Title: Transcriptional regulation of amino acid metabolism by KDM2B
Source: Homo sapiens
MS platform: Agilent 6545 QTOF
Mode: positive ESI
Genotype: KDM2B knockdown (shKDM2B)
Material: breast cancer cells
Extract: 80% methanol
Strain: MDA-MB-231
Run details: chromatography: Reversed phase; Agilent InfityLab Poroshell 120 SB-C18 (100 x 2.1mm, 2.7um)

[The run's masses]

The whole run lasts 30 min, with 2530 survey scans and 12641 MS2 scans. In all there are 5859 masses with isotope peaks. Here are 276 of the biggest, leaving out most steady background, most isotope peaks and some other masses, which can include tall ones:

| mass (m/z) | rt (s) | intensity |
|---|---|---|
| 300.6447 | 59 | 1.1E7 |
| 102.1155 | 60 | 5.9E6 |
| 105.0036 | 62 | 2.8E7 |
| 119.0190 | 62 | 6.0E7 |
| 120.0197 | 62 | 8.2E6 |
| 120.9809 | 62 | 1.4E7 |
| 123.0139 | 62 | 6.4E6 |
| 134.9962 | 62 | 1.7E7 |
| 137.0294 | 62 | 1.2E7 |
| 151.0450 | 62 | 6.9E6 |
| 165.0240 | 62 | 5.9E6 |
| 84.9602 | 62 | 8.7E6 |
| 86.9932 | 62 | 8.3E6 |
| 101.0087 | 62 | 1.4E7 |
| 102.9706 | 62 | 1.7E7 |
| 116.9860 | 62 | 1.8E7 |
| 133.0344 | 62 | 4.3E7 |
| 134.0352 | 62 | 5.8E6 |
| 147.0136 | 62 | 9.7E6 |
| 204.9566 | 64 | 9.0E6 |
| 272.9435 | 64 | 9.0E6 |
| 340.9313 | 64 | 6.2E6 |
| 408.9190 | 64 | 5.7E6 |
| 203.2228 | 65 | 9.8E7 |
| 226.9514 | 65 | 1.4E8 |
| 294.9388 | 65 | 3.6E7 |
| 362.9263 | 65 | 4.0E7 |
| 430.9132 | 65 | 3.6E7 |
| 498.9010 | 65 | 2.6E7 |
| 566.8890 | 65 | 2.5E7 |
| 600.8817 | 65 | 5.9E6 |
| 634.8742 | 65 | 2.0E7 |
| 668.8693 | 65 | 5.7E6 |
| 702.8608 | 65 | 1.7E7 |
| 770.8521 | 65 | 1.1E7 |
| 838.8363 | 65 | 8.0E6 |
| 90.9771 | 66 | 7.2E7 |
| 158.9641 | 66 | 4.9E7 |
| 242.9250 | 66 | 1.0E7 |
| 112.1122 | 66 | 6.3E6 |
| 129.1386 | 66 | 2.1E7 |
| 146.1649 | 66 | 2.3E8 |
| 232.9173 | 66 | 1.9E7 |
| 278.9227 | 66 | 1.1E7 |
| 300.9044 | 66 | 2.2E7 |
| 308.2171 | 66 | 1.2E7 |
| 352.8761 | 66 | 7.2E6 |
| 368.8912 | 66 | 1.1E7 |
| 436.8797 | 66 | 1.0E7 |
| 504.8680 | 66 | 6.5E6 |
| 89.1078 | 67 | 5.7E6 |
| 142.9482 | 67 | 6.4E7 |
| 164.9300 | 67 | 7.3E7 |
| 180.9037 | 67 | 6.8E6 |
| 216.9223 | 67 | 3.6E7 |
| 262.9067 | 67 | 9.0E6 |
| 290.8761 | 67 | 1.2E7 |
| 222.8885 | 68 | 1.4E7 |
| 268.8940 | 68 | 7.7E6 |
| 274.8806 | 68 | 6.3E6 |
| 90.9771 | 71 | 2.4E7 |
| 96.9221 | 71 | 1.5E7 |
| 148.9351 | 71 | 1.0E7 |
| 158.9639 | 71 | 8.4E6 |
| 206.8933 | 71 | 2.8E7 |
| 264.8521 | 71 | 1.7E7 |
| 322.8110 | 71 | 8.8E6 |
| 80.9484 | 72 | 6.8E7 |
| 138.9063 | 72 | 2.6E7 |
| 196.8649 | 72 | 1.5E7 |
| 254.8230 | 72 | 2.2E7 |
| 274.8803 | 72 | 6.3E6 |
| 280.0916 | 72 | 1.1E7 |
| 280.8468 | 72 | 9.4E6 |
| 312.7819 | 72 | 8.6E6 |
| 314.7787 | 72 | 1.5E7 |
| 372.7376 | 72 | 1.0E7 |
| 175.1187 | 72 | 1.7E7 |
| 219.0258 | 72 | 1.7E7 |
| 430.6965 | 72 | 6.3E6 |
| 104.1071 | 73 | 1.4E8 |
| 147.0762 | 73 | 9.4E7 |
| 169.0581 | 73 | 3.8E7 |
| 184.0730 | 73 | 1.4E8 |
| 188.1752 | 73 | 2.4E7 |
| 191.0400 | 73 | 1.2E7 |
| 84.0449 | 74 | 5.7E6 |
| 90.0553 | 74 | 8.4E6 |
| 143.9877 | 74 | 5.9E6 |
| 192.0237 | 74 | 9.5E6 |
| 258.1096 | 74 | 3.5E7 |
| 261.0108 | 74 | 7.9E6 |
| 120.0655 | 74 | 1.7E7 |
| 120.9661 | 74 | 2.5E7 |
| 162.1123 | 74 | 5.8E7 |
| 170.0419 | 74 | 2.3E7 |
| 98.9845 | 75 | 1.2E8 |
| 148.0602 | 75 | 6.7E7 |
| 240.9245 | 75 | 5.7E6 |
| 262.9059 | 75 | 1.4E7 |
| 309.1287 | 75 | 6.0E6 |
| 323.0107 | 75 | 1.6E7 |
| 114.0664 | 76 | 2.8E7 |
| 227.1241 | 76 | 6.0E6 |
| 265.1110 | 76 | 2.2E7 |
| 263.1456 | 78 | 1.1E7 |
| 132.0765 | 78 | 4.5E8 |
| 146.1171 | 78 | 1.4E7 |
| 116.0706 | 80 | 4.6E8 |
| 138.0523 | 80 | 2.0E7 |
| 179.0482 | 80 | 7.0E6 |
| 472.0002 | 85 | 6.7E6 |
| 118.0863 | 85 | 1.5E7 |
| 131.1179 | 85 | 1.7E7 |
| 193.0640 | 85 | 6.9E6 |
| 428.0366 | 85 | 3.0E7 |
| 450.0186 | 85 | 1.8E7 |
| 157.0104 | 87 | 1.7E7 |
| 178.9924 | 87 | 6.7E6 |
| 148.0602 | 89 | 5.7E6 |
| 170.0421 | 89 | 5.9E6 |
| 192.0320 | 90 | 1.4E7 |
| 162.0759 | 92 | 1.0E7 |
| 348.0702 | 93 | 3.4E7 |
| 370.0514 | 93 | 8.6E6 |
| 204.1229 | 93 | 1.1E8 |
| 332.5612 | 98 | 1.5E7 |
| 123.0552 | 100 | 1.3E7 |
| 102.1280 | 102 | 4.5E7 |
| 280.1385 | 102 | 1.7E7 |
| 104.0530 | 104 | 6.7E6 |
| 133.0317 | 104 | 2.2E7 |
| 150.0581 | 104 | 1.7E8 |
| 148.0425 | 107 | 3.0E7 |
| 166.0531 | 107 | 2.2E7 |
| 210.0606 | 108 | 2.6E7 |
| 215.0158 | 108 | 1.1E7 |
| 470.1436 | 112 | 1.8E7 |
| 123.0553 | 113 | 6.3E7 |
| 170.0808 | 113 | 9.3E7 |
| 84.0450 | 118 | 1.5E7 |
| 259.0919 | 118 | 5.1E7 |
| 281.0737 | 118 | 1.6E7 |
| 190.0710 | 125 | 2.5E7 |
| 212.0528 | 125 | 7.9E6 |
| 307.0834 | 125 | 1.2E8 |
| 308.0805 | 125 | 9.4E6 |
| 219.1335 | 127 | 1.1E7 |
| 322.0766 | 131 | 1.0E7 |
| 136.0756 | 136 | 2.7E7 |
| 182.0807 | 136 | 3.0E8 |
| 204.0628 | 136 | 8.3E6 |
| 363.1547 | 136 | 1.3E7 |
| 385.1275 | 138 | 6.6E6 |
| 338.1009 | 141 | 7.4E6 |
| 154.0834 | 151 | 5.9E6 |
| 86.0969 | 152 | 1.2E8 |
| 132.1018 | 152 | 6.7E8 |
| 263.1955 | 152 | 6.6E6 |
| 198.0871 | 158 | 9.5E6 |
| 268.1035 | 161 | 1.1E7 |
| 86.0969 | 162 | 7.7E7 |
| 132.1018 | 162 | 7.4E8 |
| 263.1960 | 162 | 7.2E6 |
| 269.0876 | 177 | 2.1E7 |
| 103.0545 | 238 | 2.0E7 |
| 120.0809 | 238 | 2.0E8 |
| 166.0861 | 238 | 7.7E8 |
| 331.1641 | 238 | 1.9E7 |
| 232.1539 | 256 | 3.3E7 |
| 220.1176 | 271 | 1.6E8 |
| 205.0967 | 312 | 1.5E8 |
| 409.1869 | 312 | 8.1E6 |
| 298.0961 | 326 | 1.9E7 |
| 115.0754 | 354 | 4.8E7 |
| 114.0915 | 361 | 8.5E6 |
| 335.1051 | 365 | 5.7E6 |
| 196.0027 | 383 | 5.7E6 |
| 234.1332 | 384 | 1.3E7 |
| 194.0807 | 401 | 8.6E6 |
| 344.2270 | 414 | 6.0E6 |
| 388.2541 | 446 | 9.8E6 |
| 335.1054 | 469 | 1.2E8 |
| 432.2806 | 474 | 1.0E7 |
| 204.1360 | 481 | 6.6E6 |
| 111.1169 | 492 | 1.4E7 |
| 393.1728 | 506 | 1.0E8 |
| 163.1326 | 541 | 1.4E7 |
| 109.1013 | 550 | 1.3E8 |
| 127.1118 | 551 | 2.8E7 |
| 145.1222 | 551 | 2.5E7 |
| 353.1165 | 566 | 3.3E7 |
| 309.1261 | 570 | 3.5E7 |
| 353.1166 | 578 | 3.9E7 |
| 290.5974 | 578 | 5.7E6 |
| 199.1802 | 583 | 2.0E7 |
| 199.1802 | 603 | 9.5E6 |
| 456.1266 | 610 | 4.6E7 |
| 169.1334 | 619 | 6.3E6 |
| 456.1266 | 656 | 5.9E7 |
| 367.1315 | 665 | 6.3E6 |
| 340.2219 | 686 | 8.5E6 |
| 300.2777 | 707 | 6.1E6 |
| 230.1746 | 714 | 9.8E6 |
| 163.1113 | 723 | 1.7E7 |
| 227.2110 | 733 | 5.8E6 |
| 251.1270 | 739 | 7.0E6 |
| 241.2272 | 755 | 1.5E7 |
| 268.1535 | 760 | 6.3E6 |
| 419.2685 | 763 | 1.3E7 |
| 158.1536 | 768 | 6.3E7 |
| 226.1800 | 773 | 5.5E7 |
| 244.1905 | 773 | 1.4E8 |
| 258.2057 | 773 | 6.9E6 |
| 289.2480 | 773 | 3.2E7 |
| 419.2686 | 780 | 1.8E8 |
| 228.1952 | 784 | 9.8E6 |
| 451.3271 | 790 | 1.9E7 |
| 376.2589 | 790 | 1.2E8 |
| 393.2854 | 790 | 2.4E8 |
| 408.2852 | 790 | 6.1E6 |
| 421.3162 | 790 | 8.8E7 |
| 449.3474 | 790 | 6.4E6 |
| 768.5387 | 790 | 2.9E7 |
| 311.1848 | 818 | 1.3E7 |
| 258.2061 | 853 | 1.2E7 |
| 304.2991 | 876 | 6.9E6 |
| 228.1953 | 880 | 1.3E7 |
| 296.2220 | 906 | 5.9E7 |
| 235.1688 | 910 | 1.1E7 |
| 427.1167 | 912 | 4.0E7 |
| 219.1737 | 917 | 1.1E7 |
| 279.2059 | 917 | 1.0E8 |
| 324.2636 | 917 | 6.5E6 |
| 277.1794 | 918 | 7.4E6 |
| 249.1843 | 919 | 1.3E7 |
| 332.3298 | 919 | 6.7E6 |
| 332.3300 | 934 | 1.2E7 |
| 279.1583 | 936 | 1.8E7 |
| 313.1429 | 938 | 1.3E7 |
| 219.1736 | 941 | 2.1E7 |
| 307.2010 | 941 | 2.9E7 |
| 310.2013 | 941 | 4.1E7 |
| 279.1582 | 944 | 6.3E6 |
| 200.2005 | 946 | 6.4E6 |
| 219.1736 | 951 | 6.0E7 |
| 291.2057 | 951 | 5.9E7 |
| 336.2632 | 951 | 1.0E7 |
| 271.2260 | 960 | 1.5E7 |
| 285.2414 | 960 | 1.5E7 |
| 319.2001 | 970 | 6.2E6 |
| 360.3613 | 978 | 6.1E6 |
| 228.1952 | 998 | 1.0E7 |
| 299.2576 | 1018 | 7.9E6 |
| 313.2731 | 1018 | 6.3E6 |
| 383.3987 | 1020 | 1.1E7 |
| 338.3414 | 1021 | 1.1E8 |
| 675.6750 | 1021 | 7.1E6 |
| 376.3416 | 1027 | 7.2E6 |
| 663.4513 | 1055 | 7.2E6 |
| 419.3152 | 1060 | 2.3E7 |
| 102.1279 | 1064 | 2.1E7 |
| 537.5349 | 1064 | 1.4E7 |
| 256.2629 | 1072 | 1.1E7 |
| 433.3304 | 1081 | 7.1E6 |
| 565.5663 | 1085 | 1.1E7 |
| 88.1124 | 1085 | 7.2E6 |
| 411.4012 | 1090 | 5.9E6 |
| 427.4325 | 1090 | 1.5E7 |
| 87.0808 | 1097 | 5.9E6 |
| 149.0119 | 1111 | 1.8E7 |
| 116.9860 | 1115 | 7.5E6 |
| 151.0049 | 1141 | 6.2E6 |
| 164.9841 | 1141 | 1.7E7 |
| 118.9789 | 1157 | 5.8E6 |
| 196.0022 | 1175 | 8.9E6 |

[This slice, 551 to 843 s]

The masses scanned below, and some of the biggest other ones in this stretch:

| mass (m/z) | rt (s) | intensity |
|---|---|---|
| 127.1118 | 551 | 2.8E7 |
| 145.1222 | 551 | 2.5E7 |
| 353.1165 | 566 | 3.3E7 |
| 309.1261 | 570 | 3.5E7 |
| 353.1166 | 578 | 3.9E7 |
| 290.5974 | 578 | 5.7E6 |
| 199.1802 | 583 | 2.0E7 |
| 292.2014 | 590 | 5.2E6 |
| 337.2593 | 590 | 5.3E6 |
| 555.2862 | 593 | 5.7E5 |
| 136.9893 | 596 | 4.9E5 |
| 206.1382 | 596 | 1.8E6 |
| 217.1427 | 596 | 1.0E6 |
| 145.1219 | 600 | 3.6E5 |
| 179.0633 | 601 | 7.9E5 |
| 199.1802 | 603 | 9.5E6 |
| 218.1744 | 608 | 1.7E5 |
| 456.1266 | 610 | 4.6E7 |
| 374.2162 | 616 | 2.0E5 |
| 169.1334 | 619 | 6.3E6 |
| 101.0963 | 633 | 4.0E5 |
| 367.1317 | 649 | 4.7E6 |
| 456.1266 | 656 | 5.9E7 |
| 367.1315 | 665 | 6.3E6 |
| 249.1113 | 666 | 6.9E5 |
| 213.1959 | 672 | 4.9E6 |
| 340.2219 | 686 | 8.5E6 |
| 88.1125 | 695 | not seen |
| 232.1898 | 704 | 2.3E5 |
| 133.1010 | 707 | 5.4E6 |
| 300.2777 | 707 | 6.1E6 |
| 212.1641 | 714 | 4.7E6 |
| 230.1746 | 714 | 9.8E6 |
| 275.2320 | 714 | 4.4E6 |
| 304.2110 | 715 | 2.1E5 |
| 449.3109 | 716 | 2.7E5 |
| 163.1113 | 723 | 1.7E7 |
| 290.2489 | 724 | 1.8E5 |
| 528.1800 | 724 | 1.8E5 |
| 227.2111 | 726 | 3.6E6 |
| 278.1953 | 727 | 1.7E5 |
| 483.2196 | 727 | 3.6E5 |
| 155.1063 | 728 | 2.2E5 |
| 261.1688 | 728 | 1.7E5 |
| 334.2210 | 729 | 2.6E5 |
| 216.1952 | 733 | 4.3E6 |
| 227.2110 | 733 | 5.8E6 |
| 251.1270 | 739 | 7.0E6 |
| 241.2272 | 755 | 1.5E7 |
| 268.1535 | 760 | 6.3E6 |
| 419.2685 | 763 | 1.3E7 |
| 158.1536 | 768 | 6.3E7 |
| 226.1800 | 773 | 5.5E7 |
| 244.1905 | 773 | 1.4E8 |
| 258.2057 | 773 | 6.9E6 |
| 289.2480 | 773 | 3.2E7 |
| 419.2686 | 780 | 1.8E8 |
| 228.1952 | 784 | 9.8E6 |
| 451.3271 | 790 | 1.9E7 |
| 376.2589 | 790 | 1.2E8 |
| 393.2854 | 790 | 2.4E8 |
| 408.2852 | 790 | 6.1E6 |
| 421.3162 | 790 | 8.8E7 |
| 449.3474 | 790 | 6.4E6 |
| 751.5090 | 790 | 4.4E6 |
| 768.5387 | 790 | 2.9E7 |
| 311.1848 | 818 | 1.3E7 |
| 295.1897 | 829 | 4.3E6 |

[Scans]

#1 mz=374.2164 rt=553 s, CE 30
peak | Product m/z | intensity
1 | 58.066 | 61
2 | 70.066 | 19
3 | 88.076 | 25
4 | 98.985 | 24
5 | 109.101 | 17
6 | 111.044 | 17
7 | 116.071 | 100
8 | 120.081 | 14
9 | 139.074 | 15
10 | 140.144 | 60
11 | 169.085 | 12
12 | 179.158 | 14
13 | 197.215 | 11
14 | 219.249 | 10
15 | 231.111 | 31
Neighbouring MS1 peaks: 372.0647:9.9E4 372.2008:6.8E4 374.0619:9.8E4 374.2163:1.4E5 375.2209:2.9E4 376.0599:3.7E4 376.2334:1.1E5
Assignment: Small ions: 140.144 C9H18N+, 120.081 C8H10N+, 116.071 C5H10NO2+, 111.044 C6H7O2+, 109.101 C8H13+, 88.076 C4H10NO+, 70.066 C4H8N+.

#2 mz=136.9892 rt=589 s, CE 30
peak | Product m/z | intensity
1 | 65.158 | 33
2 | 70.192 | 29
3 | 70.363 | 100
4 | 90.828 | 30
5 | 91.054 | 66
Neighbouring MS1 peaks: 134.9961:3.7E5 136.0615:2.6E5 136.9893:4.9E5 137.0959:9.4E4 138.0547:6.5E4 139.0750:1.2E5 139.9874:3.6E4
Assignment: Reads as iron adduct ion (FeC2H9O3+). This scan alone may not settle the call. (p = 0.93)

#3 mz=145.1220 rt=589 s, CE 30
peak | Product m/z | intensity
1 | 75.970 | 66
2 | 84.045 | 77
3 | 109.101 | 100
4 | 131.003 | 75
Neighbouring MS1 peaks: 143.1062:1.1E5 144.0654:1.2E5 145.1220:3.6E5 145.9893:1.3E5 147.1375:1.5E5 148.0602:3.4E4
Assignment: Ion C8H17O2+, likely [M+H]+ of C8H16O2; structure open. Much of the strong signal is not assigned to this ion.

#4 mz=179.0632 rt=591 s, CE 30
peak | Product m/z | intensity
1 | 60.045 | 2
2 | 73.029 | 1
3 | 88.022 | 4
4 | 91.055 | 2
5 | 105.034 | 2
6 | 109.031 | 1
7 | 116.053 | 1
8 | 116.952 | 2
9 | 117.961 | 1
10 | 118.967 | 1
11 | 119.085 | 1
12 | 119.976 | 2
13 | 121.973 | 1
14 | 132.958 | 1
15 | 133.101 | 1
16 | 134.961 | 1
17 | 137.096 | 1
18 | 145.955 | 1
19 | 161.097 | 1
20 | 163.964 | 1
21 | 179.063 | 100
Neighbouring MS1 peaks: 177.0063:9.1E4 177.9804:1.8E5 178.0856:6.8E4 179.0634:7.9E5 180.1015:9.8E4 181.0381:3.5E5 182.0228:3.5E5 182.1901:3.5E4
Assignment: Reads as inorganic or metal-containing ion. This scan alone may not settle the call. (p = 0.78)

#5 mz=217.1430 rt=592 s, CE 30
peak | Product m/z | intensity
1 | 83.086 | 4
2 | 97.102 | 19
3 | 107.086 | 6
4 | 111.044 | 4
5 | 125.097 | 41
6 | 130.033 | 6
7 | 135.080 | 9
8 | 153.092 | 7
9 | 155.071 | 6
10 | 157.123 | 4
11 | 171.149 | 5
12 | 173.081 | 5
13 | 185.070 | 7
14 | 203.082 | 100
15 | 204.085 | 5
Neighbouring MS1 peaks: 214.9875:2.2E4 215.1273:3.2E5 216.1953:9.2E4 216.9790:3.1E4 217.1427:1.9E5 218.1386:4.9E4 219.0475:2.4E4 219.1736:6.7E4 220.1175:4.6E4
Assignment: Ion C11H21O4+, likely [M+H]+ of C11H20O4; structure open. Much of the strong signal is not assigned to this ion.

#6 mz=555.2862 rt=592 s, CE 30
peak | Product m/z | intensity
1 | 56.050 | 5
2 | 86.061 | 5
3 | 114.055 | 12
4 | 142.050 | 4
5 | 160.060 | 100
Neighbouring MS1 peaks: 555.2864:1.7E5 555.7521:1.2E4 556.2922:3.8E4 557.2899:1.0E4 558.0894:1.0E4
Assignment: Tentatively [N-]=[N+]=NCCOCCOCCOCCOCCOCCOCCOCCOCCNC(=O)COCC(=O)O (C22H42N4O12, [M+H]+). (p = 0.64). Likely class: Carboxylic acids and derivatives.
Fragment ions:
56.050: C3H6N+
86.061: C4H8NO+
114.055: C5H8NO2+
142.050: C6H8NO3+
160.060: C6H10NO4+
Candidates for C22H42N4O12 [M+H]+, with the chance of each:
[N-]=[N+]=NCCOCCOCCOCCOCCOCCOCCOCCOCCNC(=O)COCC(=O)O (0.64)
something else (0.36)

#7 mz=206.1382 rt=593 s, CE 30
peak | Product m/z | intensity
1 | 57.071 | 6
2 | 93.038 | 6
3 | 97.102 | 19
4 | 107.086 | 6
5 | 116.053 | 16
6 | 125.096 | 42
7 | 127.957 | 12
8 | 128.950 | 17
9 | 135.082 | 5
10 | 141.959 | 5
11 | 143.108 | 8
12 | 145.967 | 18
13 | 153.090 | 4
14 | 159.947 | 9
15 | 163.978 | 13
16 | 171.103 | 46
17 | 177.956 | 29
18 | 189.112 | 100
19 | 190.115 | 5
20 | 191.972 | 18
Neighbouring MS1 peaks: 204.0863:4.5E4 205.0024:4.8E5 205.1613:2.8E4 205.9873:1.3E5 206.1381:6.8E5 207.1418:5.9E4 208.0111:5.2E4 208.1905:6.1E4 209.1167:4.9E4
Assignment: Ion C9H20NO4+, likely [M+NH4]+ of C9H16O4; structure open.

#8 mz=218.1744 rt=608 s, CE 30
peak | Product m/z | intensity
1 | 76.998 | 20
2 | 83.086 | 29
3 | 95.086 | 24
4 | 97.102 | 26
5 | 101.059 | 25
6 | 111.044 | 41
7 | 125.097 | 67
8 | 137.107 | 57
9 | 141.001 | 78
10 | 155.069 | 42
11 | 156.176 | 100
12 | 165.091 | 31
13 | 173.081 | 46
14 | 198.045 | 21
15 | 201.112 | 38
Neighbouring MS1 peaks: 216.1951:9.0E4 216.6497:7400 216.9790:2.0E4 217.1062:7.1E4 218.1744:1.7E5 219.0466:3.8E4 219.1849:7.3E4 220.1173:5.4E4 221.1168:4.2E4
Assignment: Tentative composition C11H24NO3+.

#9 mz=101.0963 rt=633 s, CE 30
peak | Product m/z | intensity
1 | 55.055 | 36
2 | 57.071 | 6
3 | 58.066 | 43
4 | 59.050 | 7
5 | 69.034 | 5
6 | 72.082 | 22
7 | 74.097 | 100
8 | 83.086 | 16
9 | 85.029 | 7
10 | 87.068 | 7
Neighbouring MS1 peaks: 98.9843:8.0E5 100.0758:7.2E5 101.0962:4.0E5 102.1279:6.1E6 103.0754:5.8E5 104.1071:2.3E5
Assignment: The ion is C6H13O+. This ion alone may not settle the call.

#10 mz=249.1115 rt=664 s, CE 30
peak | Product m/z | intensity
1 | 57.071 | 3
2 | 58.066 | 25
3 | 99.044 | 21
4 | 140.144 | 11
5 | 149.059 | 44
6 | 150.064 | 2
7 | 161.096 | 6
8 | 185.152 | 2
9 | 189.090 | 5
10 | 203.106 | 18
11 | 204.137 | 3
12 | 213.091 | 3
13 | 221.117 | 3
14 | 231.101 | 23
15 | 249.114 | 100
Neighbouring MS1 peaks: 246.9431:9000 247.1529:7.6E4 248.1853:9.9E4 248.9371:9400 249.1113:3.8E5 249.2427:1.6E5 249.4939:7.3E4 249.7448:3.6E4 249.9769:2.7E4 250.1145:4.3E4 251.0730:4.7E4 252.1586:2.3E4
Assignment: The ion is C14H17O4+. This ion alone may not settle the call.

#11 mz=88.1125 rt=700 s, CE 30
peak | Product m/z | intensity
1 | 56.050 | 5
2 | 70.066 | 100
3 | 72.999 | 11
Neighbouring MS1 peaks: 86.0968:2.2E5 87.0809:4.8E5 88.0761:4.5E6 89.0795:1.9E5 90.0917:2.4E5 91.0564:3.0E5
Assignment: No annotation.

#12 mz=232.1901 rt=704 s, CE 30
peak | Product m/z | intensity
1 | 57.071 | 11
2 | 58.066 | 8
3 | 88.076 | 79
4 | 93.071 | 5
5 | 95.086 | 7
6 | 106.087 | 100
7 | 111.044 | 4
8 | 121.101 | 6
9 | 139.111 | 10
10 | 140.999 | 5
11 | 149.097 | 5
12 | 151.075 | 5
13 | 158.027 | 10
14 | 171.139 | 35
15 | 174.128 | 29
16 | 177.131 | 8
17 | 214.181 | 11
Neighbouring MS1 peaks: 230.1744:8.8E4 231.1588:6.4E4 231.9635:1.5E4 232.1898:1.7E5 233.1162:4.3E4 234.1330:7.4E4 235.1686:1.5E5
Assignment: Likely N,N-bis(2-hydroxyethyl)octanamide, CCCCCCCC(=O)N(CCO)CCO (C12H25NO3, [M+H]+). (p = 0.75). Likely class: Fatty Acyls.
Fragment ions:
57.071: C4H9+
58.066: C3H8N+
88.076: C4H10NO+
93.071: C7H9+
95.086: C7H11+
106.087: C4H12NO2+
111.044: C6H7O2+
121.101: C9H13+
139.111: C9H15O+
171.139: C10H19O2+ (C2H7NO lost)
214.181: C12H24NO2+ (H2O lost)
Candidates for C12H25NO3 [M+H]+, with the chance of each:
N,N-bis(2-hydroxyethyl)octanamide, CCCCCCCC(=O)N(CCO)CCO (0.75)
something else (0.25)

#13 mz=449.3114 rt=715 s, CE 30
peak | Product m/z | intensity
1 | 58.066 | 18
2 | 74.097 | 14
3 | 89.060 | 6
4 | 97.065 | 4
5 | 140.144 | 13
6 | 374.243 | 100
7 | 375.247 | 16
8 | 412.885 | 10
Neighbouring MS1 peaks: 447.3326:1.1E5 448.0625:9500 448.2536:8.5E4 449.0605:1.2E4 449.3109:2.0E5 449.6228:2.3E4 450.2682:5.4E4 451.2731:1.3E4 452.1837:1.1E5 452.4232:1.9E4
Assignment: Small ions: 140.144 C9H18N+, 89.060 C4H9O2+, 74.097 C4H12N+.

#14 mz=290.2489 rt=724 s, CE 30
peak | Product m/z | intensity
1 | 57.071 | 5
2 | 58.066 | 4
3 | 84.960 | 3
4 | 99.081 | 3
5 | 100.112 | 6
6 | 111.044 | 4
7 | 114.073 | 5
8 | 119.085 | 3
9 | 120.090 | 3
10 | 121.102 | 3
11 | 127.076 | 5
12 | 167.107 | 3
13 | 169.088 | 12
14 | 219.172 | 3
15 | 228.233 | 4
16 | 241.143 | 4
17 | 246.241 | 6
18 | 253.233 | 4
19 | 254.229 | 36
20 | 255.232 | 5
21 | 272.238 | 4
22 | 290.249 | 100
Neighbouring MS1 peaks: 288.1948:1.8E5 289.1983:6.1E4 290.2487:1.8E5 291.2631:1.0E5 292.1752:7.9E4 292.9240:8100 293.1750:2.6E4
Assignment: Precursor loses 2 H2O to 254.229. Small ions: 100.112 C6H14N+, 99.081 C6H11O+, 58.066 C3H8N+.

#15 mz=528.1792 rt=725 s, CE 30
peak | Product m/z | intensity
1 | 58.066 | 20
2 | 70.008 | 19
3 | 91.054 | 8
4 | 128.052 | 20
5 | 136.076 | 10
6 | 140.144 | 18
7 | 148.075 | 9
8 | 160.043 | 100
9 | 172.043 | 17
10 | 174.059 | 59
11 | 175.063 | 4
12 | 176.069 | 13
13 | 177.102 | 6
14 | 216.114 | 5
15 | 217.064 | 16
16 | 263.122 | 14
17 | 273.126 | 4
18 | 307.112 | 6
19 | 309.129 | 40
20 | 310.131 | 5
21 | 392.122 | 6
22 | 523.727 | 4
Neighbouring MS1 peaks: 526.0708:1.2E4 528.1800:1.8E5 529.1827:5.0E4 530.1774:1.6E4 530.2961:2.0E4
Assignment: Ion C26H30N3O7S+, likely [M+H]+ of C26H29N3O7S; structure open. (p = 0.72).
Fragment ions:
58.066: C3H8N+
91.054: C7H7+
128.052: C6H10NS+
136.076: C8H10NO+
140.144: C9H18N+
148.075: C9H10NO+
160.043: C6H10NO2S+
172.043: C7H10NO2S+
174.059: C7H12NO2S+
177.102: C10H13N2O+
216.114: C12H14N3O+
263.122: C14H19N2OS+
Candidates for C26H29N3O7S [M+H]+, with the chance of each:
CC1(C)SC(C(NC(=O)Cc2ccccc2)C(=O)O)N(C(=O)CNC(=O)Cc2ccccc2)C1C(=O)O (0.29)
something else (0.71)

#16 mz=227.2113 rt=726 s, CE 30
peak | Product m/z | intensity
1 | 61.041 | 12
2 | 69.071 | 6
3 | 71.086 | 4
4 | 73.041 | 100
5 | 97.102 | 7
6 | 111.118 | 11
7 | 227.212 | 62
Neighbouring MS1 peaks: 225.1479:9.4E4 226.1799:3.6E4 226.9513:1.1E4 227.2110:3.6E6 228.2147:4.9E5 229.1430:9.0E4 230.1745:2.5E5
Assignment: Ion C13H27N2O+, likely [M+H]+ of C13H26N2O; structure open. (p = 0.70).
Fragment ions:
69.071: C5H9+
71.086: C5H11+
73.041: C2H5N2O+
97.102: C7H13+
111.118: C8H15+
227.212: C13H27N2O+ precursor

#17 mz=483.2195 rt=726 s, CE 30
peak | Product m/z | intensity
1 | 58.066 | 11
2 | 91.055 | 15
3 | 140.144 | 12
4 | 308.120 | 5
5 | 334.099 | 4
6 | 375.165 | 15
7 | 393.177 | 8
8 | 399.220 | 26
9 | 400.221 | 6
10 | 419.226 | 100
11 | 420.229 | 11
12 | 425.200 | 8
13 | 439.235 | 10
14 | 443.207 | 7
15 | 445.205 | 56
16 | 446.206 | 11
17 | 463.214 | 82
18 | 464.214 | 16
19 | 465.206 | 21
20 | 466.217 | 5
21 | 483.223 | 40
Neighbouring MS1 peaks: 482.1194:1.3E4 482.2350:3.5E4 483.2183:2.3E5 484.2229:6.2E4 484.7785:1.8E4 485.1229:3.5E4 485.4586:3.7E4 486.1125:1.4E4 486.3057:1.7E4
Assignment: Tentative composition C26H29F2N4O3+. (p = 0.58).
Fragment ions:
58.066: C3H8N+
140.144: C9H18N+
308.120: C18H15FN3O+
375.165: C19H21F2N4O2+
425.200: C23H26FN4O3+ (C3H3F lost)
463.214: C26H28FN4O3+ (HF lost)
483.223: C26H29F2N4O3+ precursor
Candidates for C26H28F2N4O3 [M+H]+, with the chance of each:
CC1CN(c2c(F)c(NCc3ccccc3)c3c(=O)c(C(=O)O)cn(C4CC4)c3c2F)CC(C)N1 (0.16)
something else (0.84)

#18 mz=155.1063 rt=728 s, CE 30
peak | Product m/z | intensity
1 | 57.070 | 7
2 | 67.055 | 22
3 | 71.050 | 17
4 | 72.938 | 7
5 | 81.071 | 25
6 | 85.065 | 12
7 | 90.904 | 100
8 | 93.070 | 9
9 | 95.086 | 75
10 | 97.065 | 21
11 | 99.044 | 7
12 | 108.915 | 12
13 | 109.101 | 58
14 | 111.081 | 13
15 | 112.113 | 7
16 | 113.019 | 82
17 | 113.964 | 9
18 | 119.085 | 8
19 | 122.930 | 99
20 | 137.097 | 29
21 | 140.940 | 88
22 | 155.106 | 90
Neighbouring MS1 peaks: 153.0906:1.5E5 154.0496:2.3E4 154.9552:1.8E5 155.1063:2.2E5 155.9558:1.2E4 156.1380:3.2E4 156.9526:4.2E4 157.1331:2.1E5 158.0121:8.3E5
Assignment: Ion C9H15O2+, likely [M+H]+ of C9H14O2; structure open. Much of the strong signal is not assigned to this ion.

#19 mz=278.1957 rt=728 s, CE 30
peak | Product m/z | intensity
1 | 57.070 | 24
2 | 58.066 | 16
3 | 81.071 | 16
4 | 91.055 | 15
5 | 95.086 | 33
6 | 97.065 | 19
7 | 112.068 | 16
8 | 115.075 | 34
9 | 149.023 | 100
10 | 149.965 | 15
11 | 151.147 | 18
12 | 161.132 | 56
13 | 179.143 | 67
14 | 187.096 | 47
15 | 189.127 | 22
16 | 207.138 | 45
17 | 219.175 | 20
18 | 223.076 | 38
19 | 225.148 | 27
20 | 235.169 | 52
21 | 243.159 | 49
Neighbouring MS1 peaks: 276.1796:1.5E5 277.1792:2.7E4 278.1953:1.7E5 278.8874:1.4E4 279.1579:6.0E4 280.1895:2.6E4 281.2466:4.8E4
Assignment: Ion C13H28NO5+, likely [M+NH4]+ of C13H24O5; structure open.

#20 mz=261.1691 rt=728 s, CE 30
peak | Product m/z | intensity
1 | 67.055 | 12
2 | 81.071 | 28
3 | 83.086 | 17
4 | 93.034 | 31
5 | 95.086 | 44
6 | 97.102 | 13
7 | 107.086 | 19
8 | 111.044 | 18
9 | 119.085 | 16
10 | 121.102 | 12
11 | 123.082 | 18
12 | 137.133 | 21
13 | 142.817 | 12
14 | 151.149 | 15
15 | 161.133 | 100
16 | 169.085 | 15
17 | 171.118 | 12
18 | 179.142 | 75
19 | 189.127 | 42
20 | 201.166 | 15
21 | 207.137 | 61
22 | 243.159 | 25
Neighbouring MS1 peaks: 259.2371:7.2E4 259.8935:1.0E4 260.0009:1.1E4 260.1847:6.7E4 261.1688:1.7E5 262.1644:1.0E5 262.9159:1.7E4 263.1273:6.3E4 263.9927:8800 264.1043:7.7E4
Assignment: [M+H]+ of C13H24O5; a weak lead is 3-hydroxytridecanedioic acid, O=C(O)CCCCCCCCCC(O)CC(=O)O or something close to it. (p = 0.50).
Fragment ions:
67.055: C5H7+
81.071: C6H9+
83.086: C6H11+
93.034: C6H5O+
95.086: C7H11+
97.102: C7H13+
107.086: C8H11+
111.044: C6H7O2+
119.085: C9H11+
121.102: C9H13+
123.082: C8H11O+
137.133: C10H17+
151.149: C11H19+
161.133: C12H17+
171.118: C13H15+
243.159: C13H23O4+ (H2O lost)
Candidates for C13H24O5 [M+H]+, with the chance of each:
3-hydroxytridecanedioic acid, O=C(O)CCCCCCCCCC(O)CC(=O)O (0.38)
2-hydroxytridecanedioic acid, O=C(O)CCCCCCCCCCC(O)C(=O)O (0.04)
something else (0.58)

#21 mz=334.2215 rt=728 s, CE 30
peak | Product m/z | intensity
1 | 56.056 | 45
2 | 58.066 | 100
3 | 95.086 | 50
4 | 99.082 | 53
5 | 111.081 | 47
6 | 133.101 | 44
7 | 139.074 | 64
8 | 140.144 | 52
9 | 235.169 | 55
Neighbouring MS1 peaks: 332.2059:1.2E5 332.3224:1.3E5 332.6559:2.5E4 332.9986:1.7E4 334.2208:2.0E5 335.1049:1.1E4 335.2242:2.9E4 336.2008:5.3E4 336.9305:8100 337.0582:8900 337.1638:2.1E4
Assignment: Tentative composition C16H32NO6+. (p = 0.51).
Fragment ions:
58.066: C3H8N+
95.086: C7H11+
99.082: C6H11O+
111.081: C7H11O+
133.101: C10H13+
140.144: C9H18N+
235.169: C15H23O2+

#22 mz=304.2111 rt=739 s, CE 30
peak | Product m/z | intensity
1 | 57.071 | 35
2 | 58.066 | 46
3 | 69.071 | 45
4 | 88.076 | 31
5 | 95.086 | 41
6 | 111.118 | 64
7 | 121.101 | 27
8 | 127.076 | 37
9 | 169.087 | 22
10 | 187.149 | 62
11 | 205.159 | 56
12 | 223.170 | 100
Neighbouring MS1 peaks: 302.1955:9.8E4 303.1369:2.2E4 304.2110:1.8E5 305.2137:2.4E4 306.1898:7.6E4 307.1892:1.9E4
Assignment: The ion is C15H30NO5+. (p = 0.93).
Fragment ions:
57.071: C4H9+
69.071: C5H9+
95.086: C7H11+
111.118: C8H15+
121.101: C9H13+
127.076: C7H11O2+
187.149: C14H19+
205.159: C14H21O+
223.170: C14H23O2+

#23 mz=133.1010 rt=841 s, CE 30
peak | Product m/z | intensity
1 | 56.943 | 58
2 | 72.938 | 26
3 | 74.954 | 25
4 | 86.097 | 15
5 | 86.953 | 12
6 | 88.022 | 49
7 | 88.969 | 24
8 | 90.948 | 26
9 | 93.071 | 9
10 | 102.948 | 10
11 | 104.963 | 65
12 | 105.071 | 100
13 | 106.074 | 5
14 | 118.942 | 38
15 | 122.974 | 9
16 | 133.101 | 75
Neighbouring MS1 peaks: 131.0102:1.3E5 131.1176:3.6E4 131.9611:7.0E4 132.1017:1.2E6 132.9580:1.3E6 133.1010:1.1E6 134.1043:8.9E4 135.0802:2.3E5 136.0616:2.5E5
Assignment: Precursor loses C2H4 to 105.071. Small ions: 105.071 C8H9+, 93.071 C7H9+. The spectrum may be mixed.

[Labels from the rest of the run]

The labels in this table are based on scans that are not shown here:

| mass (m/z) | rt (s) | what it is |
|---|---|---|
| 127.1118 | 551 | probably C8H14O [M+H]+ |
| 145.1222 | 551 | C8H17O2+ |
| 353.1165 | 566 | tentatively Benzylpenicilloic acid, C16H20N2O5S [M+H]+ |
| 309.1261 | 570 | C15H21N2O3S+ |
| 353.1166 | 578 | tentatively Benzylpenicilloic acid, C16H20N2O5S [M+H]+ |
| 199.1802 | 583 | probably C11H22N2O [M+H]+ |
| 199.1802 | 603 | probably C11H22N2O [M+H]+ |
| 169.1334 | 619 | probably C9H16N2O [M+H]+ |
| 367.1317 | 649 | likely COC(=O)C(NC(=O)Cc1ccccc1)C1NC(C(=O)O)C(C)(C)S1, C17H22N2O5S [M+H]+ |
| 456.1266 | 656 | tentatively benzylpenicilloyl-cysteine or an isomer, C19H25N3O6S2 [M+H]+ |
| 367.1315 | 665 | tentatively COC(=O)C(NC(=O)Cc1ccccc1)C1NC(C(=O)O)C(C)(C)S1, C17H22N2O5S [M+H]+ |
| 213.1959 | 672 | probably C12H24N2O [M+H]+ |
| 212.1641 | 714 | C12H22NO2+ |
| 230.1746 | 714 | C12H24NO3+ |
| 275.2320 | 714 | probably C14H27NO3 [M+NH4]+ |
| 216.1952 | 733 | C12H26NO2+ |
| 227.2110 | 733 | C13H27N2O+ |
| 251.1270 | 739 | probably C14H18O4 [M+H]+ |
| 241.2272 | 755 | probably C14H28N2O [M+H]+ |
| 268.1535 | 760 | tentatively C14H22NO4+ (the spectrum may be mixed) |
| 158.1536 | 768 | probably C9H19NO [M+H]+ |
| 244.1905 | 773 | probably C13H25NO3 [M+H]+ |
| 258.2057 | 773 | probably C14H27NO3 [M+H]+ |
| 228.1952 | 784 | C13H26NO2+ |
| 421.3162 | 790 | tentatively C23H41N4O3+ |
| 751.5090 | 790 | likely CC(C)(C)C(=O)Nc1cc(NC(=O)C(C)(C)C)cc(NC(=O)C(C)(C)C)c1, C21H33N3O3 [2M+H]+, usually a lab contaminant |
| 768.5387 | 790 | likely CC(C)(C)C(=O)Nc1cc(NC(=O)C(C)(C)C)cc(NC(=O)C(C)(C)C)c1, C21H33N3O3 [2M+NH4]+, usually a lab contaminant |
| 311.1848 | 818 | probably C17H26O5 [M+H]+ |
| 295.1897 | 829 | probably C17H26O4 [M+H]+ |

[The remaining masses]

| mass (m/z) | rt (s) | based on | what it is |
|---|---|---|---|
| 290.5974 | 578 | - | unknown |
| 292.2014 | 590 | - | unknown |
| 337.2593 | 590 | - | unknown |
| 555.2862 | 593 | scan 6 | tentatively [N-]=[N+]=NCCOCCOCCOCCOCCOCCOCCOCCOCCNC(=O)COCC(=O)O, C22H42N4O12 [M+H]+, usually a lab contaminant |
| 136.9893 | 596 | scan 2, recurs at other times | probably an iron adduct ion (perhaps background, or a peak's tail) |
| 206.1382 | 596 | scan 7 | probably C9H16O4 [M+NH4]+ |
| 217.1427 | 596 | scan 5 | probably C11H20O4 [M+H]+ (the spectrum may be mixed) |
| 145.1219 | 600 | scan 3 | probably C8H16O2 [M+H]+ (the spectrum may be mixed) |
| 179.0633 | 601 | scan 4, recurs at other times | probably an inorganic or metal-containing ion (perhaps background, or a peak's tail) |
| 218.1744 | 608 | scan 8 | tentatively C11H24NO3+ |
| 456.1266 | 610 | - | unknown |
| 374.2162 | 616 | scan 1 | unknown |
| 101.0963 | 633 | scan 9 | probably C6H13O+ |
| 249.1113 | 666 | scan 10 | probably C14H17O4+ |
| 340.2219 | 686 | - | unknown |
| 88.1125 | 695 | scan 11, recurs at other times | unknown (perhaps background, or a peak's tail) |
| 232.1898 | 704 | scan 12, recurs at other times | likely N,N-bis(2-hydroxyethyl)octanamide, C12H25NO3 [M+H]+, usually a lab contaminant (perhaps background, or a peak's tail) |
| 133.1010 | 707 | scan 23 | unknown |
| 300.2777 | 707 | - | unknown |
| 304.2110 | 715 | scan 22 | C15H30NO5+ |
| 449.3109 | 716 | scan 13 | unknown |
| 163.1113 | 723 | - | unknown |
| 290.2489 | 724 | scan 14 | unknown |
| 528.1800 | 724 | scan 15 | probably C26H29N3O7S [M+H]+ |
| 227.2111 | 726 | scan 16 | probably C13H26N2O [M+H]+ |
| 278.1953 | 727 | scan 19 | probably C13H24O5 [M+NH4]+ |
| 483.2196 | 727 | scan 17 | tentatively C26H29F2N4O3+ |
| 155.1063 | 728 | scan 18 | probably C9H14O2 [M+H]+ (the spectrum may be mixed) |
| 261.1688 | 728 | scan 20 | tentatively 3-hydroxytridecanedioic acid or an isomer, C13H24O5 [M+H]+ |
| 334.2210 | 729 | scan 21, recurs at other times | tentatively C16H32NO6+ (perhaps background, or a peak's tail) |
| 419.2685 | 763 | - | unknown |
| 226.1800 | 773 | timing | probably [M+H-H2O]+ of the molecule that gives 244.1905 (C13H25NO3) |
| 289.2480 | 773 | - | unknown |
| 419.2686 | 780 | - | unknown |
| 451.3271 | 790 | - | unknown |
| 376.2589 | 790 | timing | probably [M+H]+ of the molecule that gives 768.5387 (C21H33N3O3), usually a lab contaminant |
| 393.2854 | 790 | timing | probably [M+NH4]+ of the molecule that gives 768.5387 (C21H33N3O3), usually a lab contaminant |
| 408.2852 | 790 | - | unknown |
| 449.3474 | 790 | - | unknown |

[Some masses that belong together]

- At 773 s, 2 masses probably come from one molecule, C13H25NO3: 244.1905 [M+H]+ and 226.1800 [M+H-H2O]+.
- At 790 s, 3 masses probably come from one molecule, likely CC(C)(C)C(=O)Nc1cc(NC(=O)C(C)(C)C)cc(NC(=O)C(C)(C)C)c1 (C21H33N3O3), usually a lab contaminant: 768.5387 [2M+NH4]+, 376.2589 [M+H]+ and 393.2854 [M+NH4]+.